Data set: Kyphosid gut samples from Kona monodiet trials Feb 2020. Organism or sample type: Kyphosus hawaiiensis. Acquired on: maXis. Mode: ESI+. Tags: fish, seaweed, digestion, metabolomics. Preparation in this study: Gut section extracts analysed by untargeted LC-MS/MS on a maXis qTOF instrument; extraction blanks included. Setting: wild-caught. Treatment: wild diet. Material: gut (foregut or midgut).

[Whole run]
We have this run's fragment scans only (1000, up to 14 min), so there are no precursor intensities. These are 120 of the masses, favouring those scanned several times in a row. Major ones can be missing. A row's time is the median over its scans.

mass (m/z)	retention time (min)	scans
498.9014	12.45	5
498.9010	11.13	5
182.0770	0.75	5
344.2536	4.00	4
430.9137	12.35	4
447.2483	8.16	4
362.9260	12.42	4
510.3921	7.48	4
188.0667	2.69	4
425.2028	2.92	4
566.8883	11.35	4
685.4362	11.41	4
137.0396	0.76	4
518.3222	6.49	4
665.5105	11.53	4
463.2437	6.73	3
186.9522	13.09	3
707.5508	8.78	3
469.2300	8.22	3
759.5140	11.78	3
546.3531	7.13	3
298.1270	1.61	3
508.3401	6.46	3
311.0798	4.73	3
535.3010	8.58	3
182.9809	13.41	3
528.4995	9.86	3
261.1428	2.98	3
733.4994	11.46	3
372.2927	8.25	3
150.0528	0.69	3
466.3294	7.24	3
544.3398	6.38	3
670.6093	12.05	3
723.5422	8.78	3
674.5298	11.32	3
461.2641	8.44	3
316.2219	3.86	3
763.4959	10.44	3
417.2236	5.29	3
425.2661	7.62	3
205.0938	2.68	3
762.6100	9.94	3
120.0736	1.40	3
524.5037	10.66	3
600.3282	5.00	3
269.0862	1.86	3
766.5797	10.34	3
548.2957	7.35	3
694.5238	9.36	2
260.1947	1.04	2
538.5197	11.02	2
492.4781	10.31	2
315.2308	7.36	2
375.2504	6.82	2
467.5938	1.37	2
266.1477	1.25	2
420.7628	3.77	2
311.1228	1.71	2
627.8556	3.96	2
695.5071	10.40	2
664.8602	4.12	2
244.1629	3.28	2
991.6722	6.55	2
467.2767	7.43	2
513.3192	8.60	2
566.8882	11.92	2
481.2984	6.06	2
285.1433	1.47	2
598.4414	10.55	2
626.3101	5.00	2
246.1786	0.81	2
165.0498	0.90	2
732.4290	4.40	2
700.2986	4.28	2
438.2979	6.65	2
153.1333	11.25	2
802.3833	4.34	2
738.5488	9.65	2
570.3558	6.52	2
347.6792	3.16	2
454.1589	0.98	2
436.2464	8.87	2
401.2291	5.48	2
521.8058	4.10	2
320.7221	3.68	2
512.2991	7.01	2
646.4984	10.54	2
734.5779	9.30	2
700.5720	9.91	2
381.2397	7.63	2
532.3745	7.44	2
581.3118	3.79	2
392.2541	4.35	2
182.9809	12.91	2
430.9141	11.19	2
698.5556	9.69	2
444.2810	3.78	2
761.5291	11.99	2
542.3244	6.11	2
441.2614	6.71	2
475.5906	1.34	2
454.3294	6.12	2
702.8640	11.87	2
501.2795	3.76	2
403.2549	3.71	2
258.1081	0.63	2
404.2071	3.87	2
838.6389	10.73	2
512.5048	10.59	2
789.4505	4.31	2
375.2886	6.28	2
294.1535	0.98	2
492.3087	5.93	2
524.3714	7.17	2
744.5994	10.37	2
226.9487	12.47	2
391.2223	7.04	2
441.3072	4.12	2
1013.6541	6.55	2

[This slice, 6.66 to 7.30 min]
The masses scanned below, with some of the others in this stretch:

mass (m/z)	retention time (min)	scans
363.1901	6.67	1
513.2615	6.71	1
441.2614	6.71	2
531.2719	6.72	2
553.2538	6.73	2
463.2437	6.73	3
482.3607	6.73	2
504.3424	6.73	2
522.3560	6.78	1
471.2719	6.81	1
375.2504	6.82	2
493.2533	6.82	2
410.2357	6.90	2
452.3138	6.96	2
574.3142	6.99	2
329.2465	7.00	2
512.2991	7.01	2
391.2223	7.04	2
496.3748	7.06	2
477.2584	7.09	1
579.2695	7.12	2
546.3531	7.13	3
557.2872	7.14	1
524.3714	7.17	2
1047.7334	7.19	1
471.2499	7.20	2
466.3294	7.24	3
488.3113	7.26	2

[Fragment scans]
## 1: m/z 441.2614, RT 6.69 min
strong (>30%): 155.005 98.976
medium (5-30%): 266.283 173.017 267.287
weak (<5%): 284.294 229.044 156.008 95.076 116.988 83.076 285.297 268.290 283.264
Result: A weak lead: LPG O-14:1, C20H41O8P, [M+H]+. Another ion of the same compound would help confirm this.

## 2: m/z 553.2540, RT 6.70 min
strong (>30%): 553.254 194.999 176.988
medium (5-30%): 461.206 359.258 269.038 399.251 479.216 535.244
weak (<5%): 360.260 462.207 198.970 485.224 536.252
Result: Probably LPG 20:5, C26H43O9P, as [M+Na]+.
Assigned peaks:
359.258: C23H35O3+
461.206: C23H35NaO6P+ (C3H8O3 lost)
479.216: C23H37NaO7P+ (C3H6O2 lost)
535.244: C26H41NaO8P+ (H2O lost)
553.254: C26H43NaO9P+ (precursor)

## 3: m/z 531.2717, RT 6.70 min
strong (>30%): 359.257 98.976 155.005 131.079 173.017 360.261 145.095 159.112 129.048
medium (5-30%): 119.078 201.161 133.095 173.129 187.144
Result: Appears at about the same time as scan 2, and together they fit one molecule, C26H43O9P, as [M+Na]+ there and [M+H]+ here. So this ion is probably C26H44O9P+.

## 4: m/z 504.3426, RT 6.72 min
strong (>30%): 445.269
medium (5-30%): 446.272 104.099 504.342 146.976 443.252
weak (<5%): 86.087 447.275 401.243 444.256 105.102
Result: A weak lead: LPC O-16:0, C24H52NO6P, [M+Na]+. This scan alone may not settle the call.
Assigned peaks:
445.269: C21H43NaO6P+ (C3H9N lost)
504.342: C24H52NNaO6P+ (precursor)

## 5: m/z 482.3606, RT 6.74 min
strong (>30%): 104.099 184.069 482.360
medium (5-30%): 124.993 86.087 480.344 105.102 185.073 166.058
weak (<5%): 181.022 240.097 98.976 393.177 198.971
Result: Comes out with scan 4, and together they fit one molecule, C24H52NO6P, as [M+Na]+ there and [M+H]+ here. The ion is then C24H53NO6P+.

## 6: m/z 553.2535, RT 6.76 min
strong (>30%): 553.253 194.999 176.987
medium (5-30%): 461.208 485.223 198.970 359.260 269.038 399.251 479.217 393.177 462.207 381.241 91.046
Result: Probably LPG 20:5, C26H43O9P, as [M+Na]+. This scan alone may not settle the call.
Assigned peaks:
359.260: C23H35O3+
553.253: C26H43NaO9P+ (precursor)

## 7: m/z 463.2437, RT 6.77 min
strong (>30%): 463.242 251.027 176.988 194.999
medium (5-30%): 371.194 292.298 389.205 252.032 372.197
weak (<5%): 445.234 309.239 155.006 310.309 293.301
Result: Comes out with scan 1, and the two masses fit one molecule, C20H41O8P, as [M+H]+ there and [M+Na]+ here. That would make the ion C20H41NaO8P+.

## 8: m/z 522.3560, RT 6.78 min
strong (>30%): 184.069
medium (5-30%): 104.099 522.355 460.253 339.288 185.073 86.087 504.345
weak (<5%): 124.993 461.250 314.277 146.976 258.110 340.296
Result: The ion is C26H53NO7P+.

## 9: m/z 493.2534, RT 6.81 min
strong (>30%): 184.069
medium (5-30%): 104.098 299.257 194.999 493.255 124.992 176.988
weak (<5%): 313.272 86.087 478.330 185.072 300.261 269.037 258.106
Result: Tentative composition C21H43NaO9P+.

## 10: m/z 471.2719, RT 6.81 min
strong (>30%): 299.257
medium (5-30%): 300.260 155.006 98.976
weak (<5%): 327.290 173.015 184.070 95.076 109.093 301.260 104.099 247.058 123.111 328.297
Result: A weak lead: LPG 15:0, C21H43O9P, [M+H]+. Another ion of the same compound would help confirm this.
Assigned peaks:
299.257: C18H35O3+
327.290: C20H39O3+

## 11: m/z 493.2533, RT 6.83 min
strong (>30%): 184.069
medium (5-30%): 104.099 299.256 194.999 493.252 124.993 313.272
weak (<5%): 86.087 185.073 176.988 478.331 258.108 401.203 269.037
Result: Appears at about the same time as scan 10, and the two masses fit one molecule, C21H43O9P, as [M+H]+ there and [M+Na]+ here. The ion is then C21H43NaO9P+.

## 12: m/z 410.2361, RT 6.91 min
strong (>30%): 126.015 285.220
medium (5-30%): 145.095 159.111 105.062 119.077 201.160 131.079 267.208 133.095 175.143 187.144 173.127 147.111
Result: No formula scored well. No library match.

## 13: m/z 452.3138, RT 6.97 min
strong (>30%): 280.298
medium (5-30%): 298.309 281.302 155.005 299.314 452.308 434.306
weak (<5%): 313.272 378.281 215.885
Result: Tentative composition C22H47NO6P+. This spectrum alone may not be enough to confirm it.

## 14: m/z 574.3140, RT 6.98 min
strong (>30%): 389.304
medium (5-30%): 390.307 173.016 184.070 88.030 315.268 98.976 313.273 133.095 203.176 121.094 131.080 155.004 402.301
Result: The ion is C28H49NO9P+.
Assigned peaks:
313.273: C19H37O3+
315.268: C22H35O+
389.304: C25H41O3+
402.301: C25H40NO3+

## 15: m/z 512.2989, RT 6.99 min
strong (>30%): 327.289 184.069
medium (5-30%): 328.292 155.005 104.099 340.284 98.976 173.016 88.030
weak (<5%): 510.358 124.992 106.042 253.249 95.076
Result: A weak lead: LPS 17:0, C23H46NO9P, [M+H]+.
Assigned peaks:
327.289: C20H39O3+
340.284: C20H38NO3+

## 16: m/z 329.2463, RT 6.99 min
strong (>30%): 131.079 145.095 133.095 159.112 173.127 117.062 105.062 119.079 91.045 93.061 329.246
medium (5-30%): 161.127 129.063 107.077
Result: No formula scored well. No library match.

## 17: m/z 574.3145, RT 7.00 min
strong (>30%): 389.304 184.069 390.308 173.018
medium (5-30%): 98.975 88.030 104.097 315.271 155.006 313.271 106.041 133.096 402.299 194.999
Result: Probably LPS 22:4, C28H48NO9P, as [M+H]+.

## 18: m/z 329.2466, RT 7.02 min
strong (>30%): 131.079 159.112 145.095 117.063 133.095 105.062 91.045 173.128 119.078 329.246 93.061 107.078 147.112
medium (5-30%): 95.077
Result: Tentative composition C22H33O2+. This scan alone may not settle the call. Some main peaks are unassigned, so the spectrum may be mixed.

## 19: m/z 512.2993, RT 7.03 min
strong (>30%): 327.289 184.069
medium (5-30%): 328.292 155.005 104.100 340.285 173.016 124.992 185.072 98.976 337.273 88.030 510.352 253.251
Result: A weak lead: LPS 17:0, C23H46NO9P, [M+H]+.
Assigned peaks:
253.251: C17H33O+
327.289: C20H39O3+
337.273: C21H37O3+
340.285: C20H38NO3+

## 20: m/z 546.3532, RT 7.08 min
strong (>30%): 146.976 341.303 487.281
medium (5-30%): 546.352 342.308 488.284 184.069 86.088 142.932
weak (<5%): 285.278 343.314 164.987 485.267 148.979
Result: The ion is C26H54NNaO7P+. This scan alone may not settle the call.

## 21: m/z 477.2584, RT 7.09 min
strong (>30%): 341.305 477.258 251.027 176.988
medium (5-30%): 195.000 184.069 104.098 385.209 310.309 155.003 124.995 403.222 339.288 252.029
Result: Tentative composition C21H43NaO8P+. This scan alone may not settle the call.

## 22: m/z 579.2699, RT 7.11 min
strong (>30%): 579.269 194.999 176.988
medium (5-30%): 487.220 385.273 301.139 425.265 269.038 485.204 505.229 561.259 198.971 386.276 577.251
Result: Probably LPG 22:6, C28H45O9P, as [M+Na]+.
Assigned peaks:
301.139: C16H22NaO4+
487.220: C25H37NaO6P+ (C3H8O3 lost)
561.259: C28H43NaO8P+ (H2O lost)
579.269: C28H45NaO9P+ (precursor)

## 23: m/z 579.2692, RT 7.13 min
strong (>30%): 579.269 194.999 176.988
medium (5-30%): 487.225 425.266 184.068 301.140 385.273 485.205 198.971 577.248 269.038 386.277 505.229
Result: A weak lead: LPG 22:6, C28H45O9P, [M+Na]+. This scan alone may not settle the call.
Assigned peaks:
386.277: C23H39NaO3+•
487.225: C27H36O6P+
579.269: C28H45NaO9P+ (precursor)

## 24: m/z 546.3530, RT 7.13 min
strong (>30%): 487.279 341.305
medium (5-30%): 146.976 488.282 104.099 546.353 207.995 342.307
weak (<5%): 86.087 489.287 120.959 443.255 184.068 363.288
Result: A weak lead: LPC 18:0, C26H54NO7P, [M+Na]+.
Assigned peaks:
341.305: C21H41O3+
487.279: C23H45NaO7P+ (C3H9N lost)
546.353: C26H54NNaO7P+ (precursor)

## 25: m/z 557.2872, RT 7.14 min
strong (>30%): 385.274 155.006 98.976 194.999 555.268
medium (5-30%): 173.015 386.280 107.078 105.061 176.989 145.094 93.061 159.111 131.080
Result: Elutes with scan 22, and together they fit one molecule, C28H45O9P, as [M+Na]+ there and [M+H]+ here. The ion is then C28H46O9P+.

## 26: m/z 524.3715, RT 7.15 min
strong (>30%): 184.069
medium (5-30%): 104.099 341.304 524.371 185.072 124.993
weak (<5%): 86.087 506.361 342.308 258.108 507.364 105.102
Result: Comes out with scan 24, and together they fit one molecule, C26H54NO7P, as [M+Na]+ there and [M+H]+ here. So this ion is probably C26H55NO7P+.

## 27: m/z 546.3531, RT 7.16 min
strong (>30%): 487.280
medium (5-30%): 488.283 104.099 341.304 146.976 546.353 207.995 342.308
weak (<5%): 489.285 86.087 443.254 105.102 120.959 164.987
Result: A weak lead: LPC 18:0, C26H54NO7P, [M+Na]+.
Assigned peaks:
341.304: C21H41O3+
487.280: C23H45NaO7P+ (C3H9N lost)
546.353: C26H54NNaO7P+ (precursor)

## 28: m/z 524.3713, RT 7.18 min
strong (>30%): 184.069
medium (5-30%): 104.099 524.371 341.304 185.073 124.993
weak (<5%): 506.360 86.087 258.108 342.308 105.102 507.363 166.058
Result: Elutes with scan 24, and together they fit one molecule, C26H54NO7P, as [M+Na]+ there and [M+H]+ here. So this ion is probably C26H55NO7P+.

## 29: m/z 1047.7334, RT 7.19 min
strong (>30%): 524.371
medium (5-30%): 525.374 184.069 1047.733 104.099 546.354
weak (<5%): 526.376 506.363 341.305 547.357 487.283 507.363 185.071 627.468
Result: Comes out with scan 24, and together they fit one molecule, C26H54NO7P, as [M+Na]+ there and [2M+H]+ here. So this ion is probably C52H109N2O14P2+.

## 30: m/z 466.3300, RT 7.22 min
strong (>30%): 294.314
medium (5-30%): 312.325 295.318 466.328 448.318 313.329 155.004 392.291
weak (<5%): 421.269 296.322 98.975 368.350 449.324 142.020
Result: Ion C23H49NO6P+, likely [M+H]+ of C23H48NO6P; structure open. Likely class: Glycerophospholipids.
Assigned peaks:
294.314: C20H40N+
312.325: C20H42NO+
392.291: C20H43NO4P+ (C3H6O2 lost)
448.318: C23H47NO5P+ (H2O lost)
466.328: C23H49NO6P+ (precursor)
Structure candidates for C23H48NO6P [M+H]+, most likely first:
CCCCCCCCC=CCCCCCCCCNCCOP(=O)(O)OCC(O)CO (in silico) (9%)
not listed (91%)

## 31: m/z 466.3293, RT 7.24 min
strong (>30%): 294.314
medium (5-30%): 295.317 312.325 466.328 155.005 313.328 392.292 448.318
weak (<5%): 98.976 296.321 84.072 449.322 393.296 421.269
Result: Ion C23H49NO6P+, likely [M+H]+ of C23H48NO6P; structure open.
Assigned peaks:
294.314: C20H40N+
312.325: C20H42NO+
392.292: C20H43NO4P+ (C3H6O2 lost)
448.318: C23H47NO5P+ (H2O lost)
466.328: C23H49NO6P+ (precursor)
Structure candidates for C23H48NO6P [M+H]+, most likely first:
CCCCCCCCC=CCCCCCCCCNCCOP(=O)(O)OCC(O)CO (in silico) (9%)
not listed (91%)

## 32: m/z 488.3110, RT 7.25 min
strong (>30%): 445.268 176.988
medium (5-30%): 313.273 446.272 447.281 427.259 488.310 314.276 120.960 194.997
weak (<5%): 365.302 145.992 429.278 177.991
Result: Appears at about the same time as scan 30, and the two masses fit one molecule, C23H48NO6P, as [M+H]+ there and [M+Na]+ here. Probably LPE O-18:1, C23H48NO6P, as [M+Na]+.
Assigned peaks:
313.273: C19H37O3+
427.259: C21H41NaO5P+ (C2H7NO lost)
445.268: C21H43NaO6P+ (C2H5N lost)
488.310: C23H48NNaO6P+ (precursor)

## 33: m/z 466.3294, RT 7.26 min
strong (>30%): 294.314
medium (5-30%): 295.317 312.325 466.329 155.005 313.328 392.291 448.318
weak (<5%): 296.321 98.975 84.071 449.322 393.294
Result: Comes out with scan 32, and the two masses fit one molecule, C23H48NO6P, as [M+Na]+ there and [M+H]+ here. That would make the ion C23H49NO6P+.
Assigned peaks:
294.314: C20H40N+
312.325: C20H42NO+
392.291: C20H43NO4P+ (C3H6O2 lost)
448.318: C23H47NO5P+ (H2O lost)
466.329: C23H49NO6P+ (precursor)
Structure candidates for C23H48NO6P [M+H]+, most likely first:
CCCCCCCCC=CCCCCCCCCNCCOP(=O)(O)OCC(O)CO (in silico) (9%)
not listed (91%)

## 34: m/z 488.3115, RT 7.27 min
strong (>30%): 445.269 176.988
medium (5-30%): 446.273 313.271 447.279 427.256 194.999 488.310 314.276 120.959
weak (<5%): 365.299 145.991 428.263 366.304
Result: Comes out with scan 30, and together they fit one molecule, C23H48NO6P, as [M+H]+ there and [M+Na]+ here. A weak lead: LPE O-18:1, C23H48NO6P, [M+Na]+. This scan alone may not settle the call.
Assigned peaks:
427.256: C21H41NaO5P+ (C2H7NO lost)
445.269: C21H43NaO6P+ (C2H5N lost)
488.310: C23H48NNaO6P+ (precursor)

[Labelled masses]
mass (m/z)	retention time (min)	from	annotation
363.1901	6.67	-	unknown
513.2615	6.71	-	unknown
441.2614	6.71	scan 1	tentatively LPG O-14:1, C20H41O8P [M+H]+
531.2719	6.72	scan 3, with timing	probably [M+H]+ of the molecule that gives 553.2538 (likely LPG 20:5)
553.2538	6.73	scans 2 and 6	likely LPG 20:5, C26H43O9P [M+Na]+
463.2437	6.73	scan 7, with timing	probably [M+Na]+ of the molecule that gives 441.2614 (tentatively LPG O-14:1)
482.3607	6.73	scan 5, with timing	probably [M+H]+ of the molecule that gives 504.3424 (tentatively LPC O-16:0)
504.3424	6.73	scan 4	tentatively LPC O-16:0, C24H52NO6P [M+Na]+
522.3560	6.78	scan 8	probably C26H53NO7P+
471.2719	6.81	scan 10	tentatively LPG 15:0, C21H43O9P [M+H]+
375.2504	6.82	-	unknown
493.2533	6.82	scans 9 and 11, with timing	probably [M+Na]+ of the molecule that gives 471.2719 (tentatively LPG 15:0)
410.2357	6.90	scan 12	unknown
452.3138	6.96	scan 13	tentatively C22H47NO6P+
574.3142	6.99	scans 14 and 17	likely LPS 22:4, C28H48NO9P [M+H]+
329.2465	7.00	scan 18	tentatively C22H33O2+ (the spectrum may be mixed)
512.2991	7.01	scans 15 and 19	tentatively LPS 17:0, C23H46NO9P [M+H]+
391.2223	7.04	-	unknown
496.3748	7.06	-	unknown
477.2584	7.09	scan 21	tentatively C21H43NaO8P+
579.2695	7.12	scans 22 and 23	likely LPG 22:6, C28H45O9P [M+Na]+
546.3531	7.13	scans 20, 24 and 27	tentatively LPC 18:0, C26H54NO7P [M+Na]+
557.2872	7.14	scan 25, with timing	probably [M+H]+ of the molecule that gives 579.2695 (likely LPG 22:6)
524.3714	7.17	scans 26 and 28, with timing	probably [M+H]+ of the molecule that gives 546.3531 (tentatively LPC 18:0)
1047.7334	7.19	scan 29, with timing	probably [2M+H]+ of the molecule that gives 546.3531 (tentatively LPC 18:0)
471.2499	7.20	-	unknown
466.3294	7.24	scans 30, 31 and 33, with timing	probably [M+H]+ of the molecule that gives 488.3113 (likely LPE O-18:1)
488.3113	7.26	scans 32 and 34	likely LPE O-18:1, C23H48NO6P [M+Na]+

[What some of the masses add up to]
- At 6.71 min, 2 masses probably come from one molecule, tentatively LPG O-14:1 (C20H41O8P): 441.2614 [M+H]+ and 463.2437 [M+Na]+.
- At 6.73 min, 2 masses probably come from one molecule, likely LPG 20:5 (C26H43O9P): 553.2538 [M+Na]+ and 531.2719 [M+H]+.
- At 6.73 min, 2 masses probably come from one molecule, tentatively LPC O-16:0 (C24H52NO6P): 504.3424 [M+Na]+ and 482.3607 [M+H]+.
- At 6.81 min, 2 masses probably come from one molecule, tentatively LPG 15:0 (C21H43O9P): 471.2719 [M+H]+ and 493.2533 [M+Na]+.
- At 7.12 min, 2 masses probably come from one molecule, likely LPG 22:6 (C28H45O9P): 579.2695 [M+Na]+ and 557.2872 [M+H]+.
- At 7.13 min, 3 masses probably come from one molecule, tentatively LPC 18:0 (C26H54NO7P): 546.3531 [M+Na]+, 524.3714 [M+H]+ and 1047.7334 [2M+H]+.
- At 7.26 min, 2 masses probably come from one molecule, likely LPE O-18:1 (C23H48NO6P): 488.3113 [M+Na]+ and 466.3294 [M+H]+.